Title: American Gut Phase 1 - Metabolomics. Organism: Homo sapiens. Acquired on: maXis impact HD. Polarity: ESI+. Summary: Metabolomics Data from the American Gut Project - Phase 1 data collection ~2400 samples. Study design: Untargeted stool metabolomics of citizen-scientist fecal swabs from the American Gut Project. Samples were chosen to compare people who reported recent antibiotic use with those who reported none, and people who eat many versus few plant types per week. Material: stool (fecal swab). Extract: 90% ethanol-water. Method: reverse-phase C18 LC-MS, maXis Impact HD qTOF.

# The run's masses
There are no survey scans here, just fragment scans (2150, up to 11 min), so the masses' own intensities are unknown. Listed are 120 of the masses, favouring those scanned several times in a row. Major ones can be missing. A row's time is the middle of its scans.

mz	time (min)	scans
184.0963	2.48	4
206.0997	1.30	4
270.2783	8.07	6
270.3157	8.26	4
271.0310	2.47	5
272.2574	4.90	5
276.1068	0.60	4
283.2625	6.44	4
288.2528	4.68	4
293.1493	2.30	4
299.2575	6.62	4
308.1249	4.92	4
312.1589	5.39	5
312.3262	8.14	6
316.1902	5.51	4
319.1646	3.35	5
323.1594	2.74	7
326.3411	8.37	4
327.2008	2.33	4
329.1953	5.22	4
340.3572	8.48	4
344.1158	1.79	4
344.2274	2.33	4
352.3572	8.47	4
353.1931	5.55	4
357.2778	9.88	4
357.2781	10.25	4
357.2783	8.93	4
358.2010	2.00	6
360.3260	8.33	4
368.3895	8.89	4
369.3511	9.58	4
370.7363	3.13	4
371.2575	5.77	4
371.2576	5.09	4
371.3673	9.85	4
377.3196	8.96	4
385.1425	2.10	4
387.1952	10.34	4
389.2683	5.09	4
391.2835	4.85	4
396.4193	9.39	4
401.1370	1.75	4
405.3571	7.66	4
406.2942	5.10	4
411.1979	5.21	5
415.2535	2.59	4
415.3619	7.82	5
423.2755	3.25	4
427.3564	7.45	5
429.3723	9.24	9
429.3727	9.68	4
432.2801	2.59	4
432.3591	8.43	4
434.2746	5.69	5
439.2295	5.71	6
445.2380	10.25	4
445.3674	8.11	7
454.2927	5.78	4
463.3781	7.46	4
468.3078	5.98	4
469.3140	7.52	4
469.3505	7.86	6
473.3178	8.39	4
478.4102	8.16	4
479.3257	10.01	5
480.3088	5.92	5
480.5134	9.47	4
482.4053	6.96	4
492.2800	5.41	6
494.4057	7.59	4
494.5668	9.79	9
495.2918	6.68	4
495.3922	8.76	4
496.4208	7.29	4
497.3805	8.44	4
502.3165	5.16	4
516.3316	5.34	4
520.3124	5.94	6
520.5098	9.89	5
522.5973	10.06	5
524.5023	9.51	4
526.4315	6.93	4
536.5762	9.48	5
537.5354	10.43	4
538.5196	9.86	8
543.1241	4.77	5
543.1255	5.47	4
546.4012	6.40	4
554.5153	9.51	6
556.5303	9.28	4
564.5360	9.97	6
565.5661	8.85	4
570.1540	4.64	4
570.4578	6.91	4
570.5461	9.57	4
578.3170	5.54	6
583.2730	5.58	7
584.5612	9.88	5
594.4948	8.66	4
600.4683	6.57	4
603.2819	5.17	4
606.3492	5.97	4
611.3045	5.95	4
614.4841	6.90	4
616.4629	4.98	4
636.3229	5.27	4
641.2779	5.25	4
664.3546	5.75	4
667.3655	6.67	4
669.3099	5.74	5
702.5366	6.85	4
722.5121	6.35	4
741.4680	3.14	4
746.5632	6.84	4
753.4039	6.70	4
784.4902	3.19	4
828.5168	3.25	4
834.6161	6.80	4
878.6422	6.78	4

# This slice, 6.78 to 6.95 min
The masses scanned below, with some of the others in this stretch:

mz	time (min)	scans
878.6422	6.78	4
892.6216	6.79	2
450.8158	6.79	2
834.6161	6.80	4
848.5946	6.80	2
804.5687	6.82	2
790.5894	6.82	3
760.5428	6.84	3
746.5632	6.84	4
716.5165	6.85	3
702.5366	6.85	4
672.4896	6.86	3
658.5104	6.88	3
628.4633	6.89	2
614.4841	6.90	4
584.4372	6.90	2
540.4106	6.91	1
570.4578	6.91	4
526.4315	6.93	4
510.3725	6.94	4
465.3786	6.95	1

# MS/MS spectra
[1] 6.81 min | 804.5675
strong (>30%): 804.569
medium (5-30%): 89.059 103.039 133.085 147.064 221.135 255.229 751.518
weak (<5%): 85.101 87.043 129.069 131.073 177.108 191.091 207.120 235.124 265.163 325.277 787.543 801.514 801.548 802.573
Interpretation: Tentative composition C39H82NO15+.
Peaks: m/z 85.101 C6H13+; m/z 87.043 C4H7O2+; m/z 89.059 C4H9O2+; m/z 103.039 C4H7O3+; m/z 129.069 C10H9+; m/z 147.064 C6H11O4+; m/z 191.091 C8H15O5+; m/z 255.229 C16H31O2+; m/z 265.163 C12H25O6+; m/z 325.277 C23H35N+•; m/z 751.518 C39H75O13+ (2 H2O + NH3 lost); m/z 804.569 precursor

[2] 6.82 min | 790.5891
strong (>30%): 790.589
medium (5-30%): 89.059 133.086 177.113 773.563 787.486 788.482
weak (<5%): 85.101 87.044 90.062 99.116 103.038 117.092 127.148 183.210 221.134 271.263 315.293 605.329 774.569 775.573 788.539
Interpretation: Tentative composition C39H84NO14+. A better scan would help confirm this.
Peaks: m/z 85.101 C6H13+; m/z 87.044 C4H7O2+; m/z 89.059 C4H9O2+; m/z 99.116 C7H15+; m/z 103.038 C4H7O3+; m/z 127.148 C9H19+; m/z 183.210 C13H27+; m/z 271.263 C17H35O2+; m/z 773.563 C39H81O14+ (NH3 lost); m/z 790.589 precursor

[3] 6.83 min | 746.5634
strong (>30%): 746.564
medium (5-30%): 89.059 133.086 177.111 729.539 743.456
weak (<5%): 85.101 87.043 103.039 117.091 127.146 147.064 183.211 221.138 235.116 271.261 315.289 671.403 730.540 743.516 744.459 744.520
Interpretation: Fragments with one fitting formula: 117.091 C6H13O2+, 103.039 C4H7O3+, 89.059 C4H9O2+, 87.043 C4H7O2+, 85.101 C6H13+. Often a marker: 89.059 (polyethylene glycol unit); isomers are possible. No confident formula. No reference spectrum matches.

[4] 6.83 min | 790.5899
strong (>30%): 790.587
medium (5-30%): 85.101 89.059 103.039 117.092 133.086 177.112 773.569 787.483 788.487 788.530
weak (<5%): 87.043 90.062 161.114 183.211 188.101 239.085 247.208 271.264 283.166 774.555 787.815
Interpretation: C39H84NO14+; most likely C39H80O14 as [M+NH4]+. No structure assigned.
Peaks: m/z 85.101 C6H13+; m/z 87.043 C4H7O2+; m/z 89.059 C4H9O2+; m/z 103.039 C4H7O3+; m/z 183.211 C13H27+; m/z 239.085 C19H11+; m/z 283.166 C19H23O2+; m/z 774.555 C38H80NO14+ (CH4 lost); m/z 790.587 precursor
Structure candidates for C39H80O14 [M+NH4]+, most likely first: CCCCCCCCCCCCCOCCOCCOCCOCCOCCOCCOCCOCCOCCOCCOCCOCCOCCO (0.29); CC(C)CCCCCCCCCCOCCOCCOCCOCCOCCOCCOCCOCCOCCOCCOCCOCCOCCO (0.03); not listed (0.68)

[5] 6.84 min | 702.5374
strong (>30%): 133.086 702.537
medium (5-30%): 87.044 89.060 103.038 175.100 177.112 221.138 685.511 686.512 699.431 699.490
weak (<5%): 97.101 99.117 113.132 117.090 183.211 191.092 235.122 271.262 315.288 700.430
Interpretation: [M+NH4]+ of C35H72O12; a weak lead is CCCCCCCCCCCCCOCCOCCOCCOCCOCCOCCOCCOCCOCCOCCOCCO or something close to it.
Peaks: m/z 87.044 C4H7O2+; m/z 89.060 C4H9O2+; m/z 97.101 C7H13+; m/z 99.117 C7H15+; m/z 103.038 C4H7O3+; m/z 113.132 C8H17+; m/z 117.090 C6H13O2+; m/z 183.211 C13H27+; m/z 271.262 C17H35O2+; m/z 315.288 C19H39O3+; m/z 702.537 precursor
Structure candidates for C35H72O12 [M+NH4]+, most likely first: CCCCCCCCCCCCCOCCOCCOCCOCCOCCOCCOCCOCCOCCOCCOCCO (0.41); CC(C)CCCCCCCCCCOCCOCCOCCOCCOCCOCCOCCOCCOCCOCCOCCO (0.07); not listed (0.52)

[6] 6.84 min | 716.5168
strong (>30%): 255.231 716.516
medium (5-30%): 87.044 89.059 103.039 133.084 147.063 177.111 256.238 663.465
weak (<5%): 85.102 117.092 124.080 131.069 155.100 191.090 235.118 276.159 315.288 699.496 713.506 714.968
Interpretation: C35H74NO13+; most likely C35H70O13 as [M+NH4]+. No structure assigned. A better scan would help confirm this.
Peaks: m/z 87.044 C4H7O2+; m/z 89.059 C4H9O2+; m/z 103.039 C4H7O3+; m/z 191.090 C8H15O5+; m/z 255.231 C16H31O2+; m/z 276.159 C16H22NO3+; m/z 315.288 C19H39O3+; m/z 663.465 C35H67O11+ (2 H2O + NH3 lost); m/z 716.516 precursor
Structure candidates for C35H70O13 [M+NH4]+, most likely first: CCCCCCCCCCCCCOCCOCCOCCOCCOCCOCCOCCOCCOCCOCCOCC(=O)O (0.35); not listed (0.65)

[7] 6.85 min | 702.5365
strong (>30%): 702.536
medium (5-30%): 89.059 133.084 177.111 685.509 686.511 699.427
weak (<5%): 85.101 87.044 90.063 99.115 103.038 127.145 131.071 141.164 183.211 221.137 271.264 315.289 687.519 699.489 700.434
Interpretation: [M+NH4]+ of C35H72O12; a weak lead is CCCCCCCCCCCCCOCCOCCOCCOCCOCCOCCOCCOCCOCCOCCOCCO or something close to it. Class: Organooxygen compounds.
Peaks: m/z 85.101 C6H13+; m/z 87.044 C4H7O2+; m/z 89.059 C4H9O2+; m/z 99.115 C7H15+; m/z 103.038 C4H7O3+; m/z 141.164 C10H21+; m/z 315.289 C19H39O3+; m/z 685.509 C35H73O12+ (NH3 lost); m/z 702.536 precursor
Structure candidates for C35H72O12 [M+NH4]+, most likely first: CCCCCCCCCCCCCOCCOCCOCCOCCOCCOCCOCCOCCOCCOCCOCCO (0.41); CC(C)CCCCCCCCCCOCCOCCOCCOCCOCCOCCOCCOCCOCCOCCOCCO (0.07); not listed (0.52)

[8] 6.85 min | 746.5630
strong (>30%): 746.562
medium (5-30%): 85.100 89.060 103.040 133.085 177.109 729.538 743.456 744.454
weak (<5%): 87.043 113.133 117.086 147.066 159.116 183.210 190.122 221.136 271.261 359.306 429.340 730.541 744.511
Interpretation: C37H80NO13+; most likely C37H76O13 as [M+NH4]+. No structure assigned.
Peaks: m/z 87.043 C4H7O2+; m/z 89.060 C4H9O2+; m/z 113.133 C8H17+; m/z 159.116 C12H15+; m/z 183.210 C13H27+; m/z 190.122 C12H16NO+; m/z 271.261 C17H35O2+; m/z 746.562 precursor
Structure candidates for C37H76O13 [M+NH4]+, most likely first: CCCCCCCCCCCCCOCCOCCOCCOCCOCCOCCOCCOCCOCCOCCOCCOCCO (0.23); CC(C)CCCCCCCCCCOCCOCCOCCOCCOCCOCCOCCOCCOCCOCCOCCOCCO (0.06); not listed (0.71)

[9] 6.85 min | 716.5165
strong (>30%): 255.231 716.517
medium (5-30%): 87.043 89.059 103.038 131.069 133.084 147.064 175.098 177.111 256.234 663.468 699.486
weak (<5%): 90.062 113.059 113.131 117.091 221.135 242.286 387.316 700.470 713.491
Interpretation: C35H74NO13+; most likely C35H70O13 as [M+NH4]+. No structure assigned. A better scan would help confirm this.
Peaks: m/z 87.043 C4H7O2+; m/z 89.059 C4H9O2+; m/z 103.038 C4H7O3+; m/z 113.059 C6H9O2+; m/z 113.131 C8H17+; m/z 117.091 C6H13O2+; m/z 147.064 C6H11O4+; m/z 175.098 C11H13NO+•; m/z 255.231 C16H31O2+; m/z 663.468 C35H67O11+ (2 H2O + NH3 lost); m/z 699.486 C35H71O13+ (NH3 lost); m/z 716.517 precursor
Structure candidates for C35H70O13 [M+NH4]+, most likely first: CCCCCCCCCCCCCOCCOCCOCCOCCOCCOCCOCCOCCOCCOCCOCC(=O)O (0.39); not listed (0.61)

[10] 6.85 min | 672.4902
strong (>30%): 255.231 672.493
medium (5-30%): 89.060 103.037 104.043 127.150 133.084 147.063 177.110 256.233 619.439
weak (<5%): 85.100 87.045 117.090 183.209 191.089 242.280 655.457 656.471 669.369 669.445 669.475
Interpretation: Fragments with one fitting formula: 89.060 C4H9O2+, 85.100 C6H13+. Often a marker: 89.060 (polyethylene glycol unit); isomers are possible. No confident formula. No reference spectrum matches.

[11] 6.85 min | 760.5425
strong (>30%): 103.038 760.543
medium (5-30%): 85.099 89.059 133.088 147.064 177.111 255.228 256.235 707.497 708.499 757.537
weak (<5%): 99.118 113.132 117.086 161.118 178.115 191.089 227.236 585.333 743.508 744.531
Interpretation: Fragments with one fitting formula: 113.132 C8H17+, 103.038 C4H7O3+, 89.059 C4H9O2+. Often a marker: 89.059 (polyethylene glycol unit); isomers are possible. No confident formula. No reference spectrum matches.

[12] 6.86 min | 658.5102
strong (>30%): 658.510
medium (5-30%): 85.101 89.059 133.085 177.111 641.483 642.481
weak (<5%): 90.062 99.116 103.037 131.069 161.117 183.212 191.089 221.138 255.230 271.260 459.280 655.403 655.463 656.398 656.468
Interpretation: [M+NH4]+ of C33H68O11; a weak lead is C13-Alcohol-10-ethoxylate, CCCCCCCCCCCCCOCCOCCOCCOCCOCCOCCOCCOCCOCCOCCO or something close to it. Class: Organooxygen compounds.
Peaks: m/z 85.101 C6H13+; m/z 89.059 C4H9O2+; m/z 99.116 C7H15+; m/z 161.117 C8H17O3+; m/z 255.230 C16H31O2+; m/z 459.280 C20H43O11+ (C13H29N lost); m/z 641.483 C33H69O11+ (NH3 lost); m/z 658.510 precursor
Structure candidates for C33H68O11 [M+NH4]+, most likely first: C13-Alcohol-10-ethoxylate, CCCCCCCCCCCCCOCCOCCOCCOCCOCCOCCOCCOCCOCCOCCO (0.40); CC(C)CCCCCCCCCCOCCOCCOCCOCCOCCOCCOCCOCCOCCOCCO (0.07); not listed (0.53)

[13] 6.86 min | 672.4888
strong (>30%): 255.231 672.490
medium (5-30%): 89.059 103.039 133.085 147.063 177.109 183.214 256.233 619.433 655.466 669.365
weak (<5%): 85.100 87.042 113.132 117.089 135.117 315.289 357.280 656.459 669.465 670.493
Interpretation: Tentative composition C33H70NO12+.
Peaks: m/z 85.100 C6H13+; m/z 89.059 C4H9O2+; m/z 103.039 C4H7O3+; m/z 113.132 C8H17+; m/z 147.063 C6H11O4+; m/z 255.231 C16H31O2+; m/z 315.289 C19H39O3+; m/z 672.490 precursor
Structure candidates for C33H66O12 [M+NH4]+, most likely first: CCCCCCCCCCCCCOCCOCCOCCOCCOCCOCCOCCOCCOCCOCC(=O)O (0.14); not listed (0.86)

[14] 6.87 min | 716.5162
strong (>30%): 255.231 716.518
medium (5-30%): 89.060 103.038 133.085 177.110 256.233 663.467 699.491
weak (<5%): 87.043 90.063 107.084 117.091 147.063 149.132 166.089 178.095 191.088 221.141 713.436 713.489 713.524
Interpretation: Fragments with one fitting formula: 149.132 C11H17+, 103.038 C4H7O3+, 89.060 C4H9O2+, 87.043 C4H7O2+. Often a marker: 89.060 (polyethylene glycol unit); isomers are possible. No confident formula. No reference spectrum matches.

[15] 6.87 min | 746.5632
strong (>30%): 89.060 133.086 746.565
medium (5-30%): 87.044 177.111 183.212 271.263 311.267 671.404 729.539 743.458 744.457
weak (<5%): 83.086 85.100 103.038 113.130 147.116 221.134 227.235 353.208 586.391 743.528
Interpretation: Fragments with one fitting formula: 147.116 C11H15+, 103.038 C4H7O3+, 89.060 C4H9O2+, 87.044 C4H7O2+, 85.100 C6H13+. Often a marker: 89.060 (polyethylene glycol unit); isomers are possible. No confident formula. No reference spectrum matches.

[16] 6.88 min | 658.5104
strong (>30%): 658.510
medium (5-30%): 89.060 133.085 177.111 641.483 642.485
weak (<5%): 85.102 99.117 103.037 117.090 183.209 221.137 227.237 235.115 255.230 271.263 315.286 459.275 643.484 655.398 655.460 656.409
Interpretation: [M+NH4]+ of C33H68O11; a weak lead is C13-Alcohol-10-ethoxylate, CCCCCCCCCCCCCOCCOCCOCCOCCOCCOCCOCCOCCOCCOCCO or something close to it. Class: Organooxygen compounds.
Peaks: m/z 85.102 C6H13+; m/z 89.060 C4H9O2+; m/z 99.117 C7H15+; m/z 117.090 C6H13O2+; m/z 183.209 C13H27+; m/z 227.237 C15H31O+; m/z 255.230 C16H31O2+; m/z 271.263 C17H35O2+; m/z 315.286 C19H39O3+; m/z 459.275 C20H43O11+ (C13H29N lost); m/z 641.483 C33H69O11+ (NH3 lost); m/z 658.510 precursor
Structure candidates for C33H68O11 [M+NH4]+, most likely first: C13-Alcohol-10-ethoxylate, CCCCCCCCCCCCCOCCOCCOCCOCCOCCOCCOCCOCCOCCOCCO (0.40); CC(C)CCCCCCCCCCOCCOCCOCCOCCOCCOCCOCCOCCOCCOCCO (0.07); not listed (0.53)

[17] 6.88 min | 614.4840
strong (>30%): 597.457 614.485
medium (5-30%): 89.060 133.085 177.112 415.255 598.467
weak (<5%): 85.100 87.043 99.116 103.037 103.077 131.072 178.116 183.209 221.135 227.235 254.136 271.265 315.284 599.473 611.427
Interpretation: [M+NH4]+ of C31H64O10; a weak lead is CCCCCCCCCCCCCOCCOCCOCCOCCOCCOCCOCCOCCOCCO or something close to it. Class: Organooxygen compounds.
Peaks: m/z 85.100 C6H13+; m/z 87.043 C4H7O2+; m/z 89.060 C4H9O2+; m/z 99.116 C7H15+; m/z 183.209 C13H27+; m/z 227.235 C15H31O+; m/z 254.136 C13H20NO4+; m/z 597.457 C31H65O10+ (NH3 lost); m/z 614.485 precursor
Structure candidates for C31H64O10 [M+NH4]+, most likely first: CCCCCCCCCCCCCOCCOCCOCCOCCOCCOCCOCCOCCOCCO (0.37); CC(C)CCCCCCCCCCOCCOCCOCCOCCOCCOCCOCCOCCOCCO (0.06); CCCCCCCCCCC(C)COCCOCCOCCOCCOCCOCCOCCOCCOCCO (0.04); not listed (0.53)

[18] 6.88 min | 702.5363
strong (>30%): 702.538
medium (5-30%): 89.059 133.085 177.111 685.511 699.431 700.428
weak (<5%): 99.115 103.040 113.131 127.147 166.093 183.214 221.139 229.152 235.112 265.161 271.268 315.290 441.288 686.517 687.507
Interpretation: Fragments with one fitting formula: 127.147 C9H19+, 99.115 C7H15+, 89.059 C4H9O2+. Often a marker: 89.059 (polyethylene glycol unit); isomers are possible. No confident formula. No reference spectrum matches.

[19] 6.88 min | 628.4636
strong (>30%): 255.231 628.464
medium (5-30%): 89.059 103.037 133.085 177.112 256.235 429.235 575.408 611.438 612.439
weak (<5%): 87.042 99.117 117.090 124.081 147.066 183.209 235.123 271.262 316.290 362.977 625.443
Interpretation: [M+NH4]+ of C31H62O11; a weak lead is CCCCCCCCCCCCCOCCOCCOCCOCCOCCOCCOCCOCCOCC(=O)O or something close to it. A better scan would help confirm this.
Peaks: m/z 89.059 C4H9O2+; m/z 99.117 C7H15+; m/z 117.090 C6H13O2+; m/z 183.209 C13H27+; m/z 255.231 C16H31O2+; m/z 271.262 C17H35O2+

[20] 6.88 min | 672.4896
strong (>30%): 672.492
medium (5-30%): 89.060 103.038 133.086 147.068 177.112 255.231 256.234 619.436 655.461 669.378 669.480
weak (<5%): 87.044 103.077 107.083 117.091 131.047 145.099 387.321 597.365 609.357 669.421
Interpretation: Precursor loses NH3 to 655.461. Ranked ion formulas (unconfirmed): C33H70NO12+ 0.58. Top candidate: [M+NH4]+ of C33H66O12. If C33H70NO12+: assigned ions: 655.461 C33H67O12+, 619.436 C33H63O10+, 255.231 C16H31O2+, 131.047 C9H7O+, 117.091 C6H13O2+, 103.038 C4H7O3+, 89.060 C4H9O2+, 87.044 C4H7O2+. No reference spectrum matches.

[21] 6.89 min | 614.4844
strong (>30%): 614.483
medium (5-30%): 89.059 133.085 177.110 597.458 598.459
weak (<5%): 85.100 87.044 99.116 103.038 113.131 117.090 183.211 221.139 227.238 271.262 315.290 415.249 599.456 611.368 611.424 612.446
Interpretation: [M+NH4]+ of C31H64O10; a weak lead is CCCCCCCCCCCCCOCCOCCOCCOCCOCCOCCOCCOCCOCCO or something close to it. Class: Organooxygen compounds.
Peaks: m/z 85.100 C6H13+; m/z 87.044 C4H7O2+; m/z 89.059 C4H9O2+; m/z 99.116 C7H15+; m/z 103.038 C4H7O3+; m/z 113.131 C8H17+; m/z 117.090 C6H13O2+; m/z 271.262 C17H35O2+; m/z 315.290 C19H39O3+; m/z 415.249 C18H39O10+ (C13H29N lost); m/z 597.458 C31H65O10+ (NH3 lost); m/z 614.483 precursor
Structure candidates for C31H64O10 [M+NH4]+, most likely first: CCCCCCCCCCCCCOCCOCCOCCOCCOCCOCCOCCOCCOCCO (0.37); CC(C)CCCCCCCCCCOCCOCCOCCOCCOCCOCCOCCOCCOCCO (0.06); CCCCCCCCCCC(C)COCCOCCOCCOCCOCCOCCOCCOCCOCCO (0.04); not listed (0.53)

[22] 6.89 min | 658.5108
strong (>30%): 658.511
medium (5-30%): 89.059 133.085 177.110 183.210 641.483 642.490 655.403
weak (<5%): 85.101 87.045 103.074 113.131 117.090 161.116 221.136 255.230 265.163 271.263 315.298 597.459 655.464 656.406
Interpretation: [M+NH4]+ of C33H68O11; a weak lead is C13-Alcohol-10-ethoxylate, CCCCCCCCCCCCCOCCOCCOCCOCCOCCOCCOCCOCCOCCOCCO or something close to it. Class: Organooxygen compounds.
Peaks: m/z 85.101 C6H13+; m/z 89.059 C4H9O2+; m/z 103.074 C5H11O2+; m/z 113.131 C8H17+; m/z 117.090 C6H13O2+; m/z 161.116 C8H17O3+; m/z 183.210 C13H27+; m/z 255.230 C16H31O2+; m/z 265.163 C12H25O6+; m/z 271.263 C17H35O2+; m/z 641.483 C33H69O11+ (NH3 lost); m/z 658.511 precursor
Structure candidates for C33H68O11 [M+NH4]+, most likely first: C13-Alcohol-10-ethoxylate, CCCCCCCCCCCCCOCCOCCOCCOCCOCCOCCOCCOCCOCCOCCO (0.40); CC(C)CCCCCCCCCCOCCOCCOCCOCCOCCOCCOCCOCCOCCOCCO (0.07); not listed (0.53)

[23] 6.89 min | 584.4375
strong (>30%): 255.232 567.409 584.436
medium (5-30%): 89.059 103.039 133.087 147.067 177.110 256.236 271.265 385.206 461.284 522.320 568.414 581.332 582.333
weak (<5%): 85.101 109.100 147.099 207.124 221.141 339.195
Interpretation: [M+NH4]+ of C29H58O10; a weak lead is CCCCCCCCCCCCCOCCOCCOCCOCCOCCOCCOCCOCC(=O)O or something close to it. Class: Carboxylic acids and derivatives.
Peaks: m/z 85.101 C6H13+; m/z 89.059 C4H9O2+; m/z 103.039 C4H7O3+; m/z 109.100 C8H13+; m/z 255.232 C16H31O2+; m/z 385.206 C16H33O10+ (C13H29N lost); m/z 567.409 C29H59O10+ (NH3 lost); m/z 584.436 precursor
Structure candidates for C29H58O10 [M+NH4]+, most likely first: CCCCCCCCCCCCCOCCOCCOCCOCCOCCOCCOCCOCC(=O)O (0.43); not listed (0.57)

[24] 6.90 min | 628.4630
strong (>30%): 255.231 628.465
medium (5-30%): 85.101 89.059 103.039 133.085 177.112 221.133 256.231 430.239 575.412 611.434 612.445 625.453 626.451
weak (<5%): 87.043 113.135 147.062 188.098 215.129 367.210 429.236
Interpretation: Precursor loses NH3 to 611.434. Fragments with one fitting formula: 103.039 C4H7O3+, 89.059 C4H9O2+, 85.101 C6H13+. Often a marker: 89.059 (polyethylene glycol unit); isomers are possible. No confident formula. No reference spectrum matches.

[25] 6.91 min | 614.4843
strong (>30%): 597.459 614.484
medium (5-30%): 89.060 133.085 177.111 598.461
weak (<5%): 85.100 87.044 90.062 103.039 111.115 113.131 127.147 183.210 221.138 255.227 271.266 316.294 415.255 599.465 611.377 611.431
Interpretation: Composition C31H68NO10+; not identified further.
Peaks: m/z 85.100 C6H13+; m/z 87.044 C4H7O2+; m/z 89.060 C4H9O2+; m/z 103.039 C4H7O3+; m/z 127.147 C9H19+; m/z 183.210 C13H27+; m/z 614.484 precursor

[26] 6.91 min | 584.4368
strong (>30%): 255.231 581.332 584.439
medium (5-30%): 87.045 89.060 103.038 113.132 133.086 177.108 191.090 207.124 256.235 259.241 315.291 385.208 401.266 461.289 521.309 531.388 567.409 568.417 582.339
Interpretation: Precursor loses NH3 to 567.409. Fragments with one fitting formula: 113.132 C8H17+, 103.038 C4H7O3+. No confident formula. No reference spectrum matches.

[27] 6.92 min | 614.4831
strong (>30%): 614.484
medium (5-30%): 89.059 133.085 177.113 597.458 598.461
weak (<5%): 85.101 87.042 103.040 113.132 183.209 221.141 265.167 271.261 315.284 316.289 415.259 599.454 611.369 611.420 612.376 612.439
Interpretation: Composition C31H68NO10+; not identified further. Class: Organooxygen compounds.
Peaks: m/z 85.101 C6H13+; m/z 89.059 C4H9O2+; m/z 113.132 C8H17+; m/z 183.209 C13H27+; m/z 265.167 C15H23NO3+•; m/z 271.261 C17H35O2+; m/z 614.484 precursor

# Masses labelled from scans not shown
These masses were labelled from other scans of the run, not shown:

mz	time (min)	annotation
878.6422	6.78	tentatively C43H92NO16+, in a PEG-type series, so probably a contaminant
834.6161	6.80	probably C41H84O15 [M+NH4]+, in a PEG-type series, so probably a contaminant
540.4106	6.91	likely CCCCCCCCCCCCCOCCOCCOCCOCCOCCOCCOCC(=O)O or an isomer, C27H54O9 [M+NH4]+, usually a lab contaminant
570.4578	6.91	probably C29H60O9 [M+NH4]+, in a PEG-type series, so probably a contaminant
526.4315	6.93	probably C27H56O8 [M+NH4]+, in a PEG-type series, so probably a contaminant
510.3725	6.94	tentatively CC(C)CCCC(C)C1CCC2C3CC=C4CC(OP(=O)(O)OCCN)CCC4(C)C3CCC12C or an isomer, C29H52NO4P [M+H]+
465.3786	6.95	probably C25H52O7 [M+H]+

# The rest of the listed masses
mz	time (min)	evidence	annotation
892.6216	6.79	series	likely a PEG-type polymer or detergent, one of a series 44.026 Da apart in neutral mass
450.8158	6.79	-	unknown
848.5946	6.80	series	likely a PEG-type polymer or detergent, one of a series 44.026 Da apart in neutral mass
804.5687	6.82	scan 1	tentatively C39H82NO15+, in a PEG-type series, so probably a contaminant
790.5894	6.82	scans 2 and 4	probably C39H80O14 [M+NH4]+, in a PEG-type series, so probably a contaminant
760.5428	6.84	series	likely a PEG-type polymer or detergent, one of a series 44.026 Da apart in neutral mass
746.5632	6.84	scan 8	probably C37H76O13 [M+NH4]+, in a PEG-type series, so probably a contaminant
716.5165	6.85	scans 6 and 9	probably C35H70O13 [M+NH4]+, in a PEG-type series, so probably a contaminant
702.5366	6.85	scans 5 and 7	tentatively CCCCCCCCCCCCCOCCOCCOCCOCCOCCOCCOCCOCCOCCOCCOCCO or an isomer, C35H72O12 [M+NH4]+, usually a lab contaminant
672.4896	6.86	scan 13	tentatively C33H70NO12+, in a PEG-type series, so probably a contaminant
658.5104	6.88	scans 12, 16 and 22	tentatively C13-Alcohol-10-ethoxylate or an isomer, C33H68O11 [M+NH4]+, usually a lab contaminant
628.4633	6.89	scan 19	tentatively CCCCCCCCCCCCCOCCOCCOCCOCCOCCOCCOCCOCCOCC(=O)O or an isomer, C31H62O11 [M+NH4]+, usually a lab contaminant
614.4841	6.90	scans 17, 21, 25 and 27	tentatively CCCCCCCCCCCCCOCCOCCOCCOCCOCCOCCOCCOCCOCCO or an isomer, C31H64O10 [M+NH4]+, usually a lab contaminant
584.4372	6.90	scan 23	tentatively CCCCCCCCCCCCCOCCOCCOCCOCCOCCOCCOCCOCC(=O)O or an isomer, C29H58O10 [M+NH4]+, usually a lab contaminant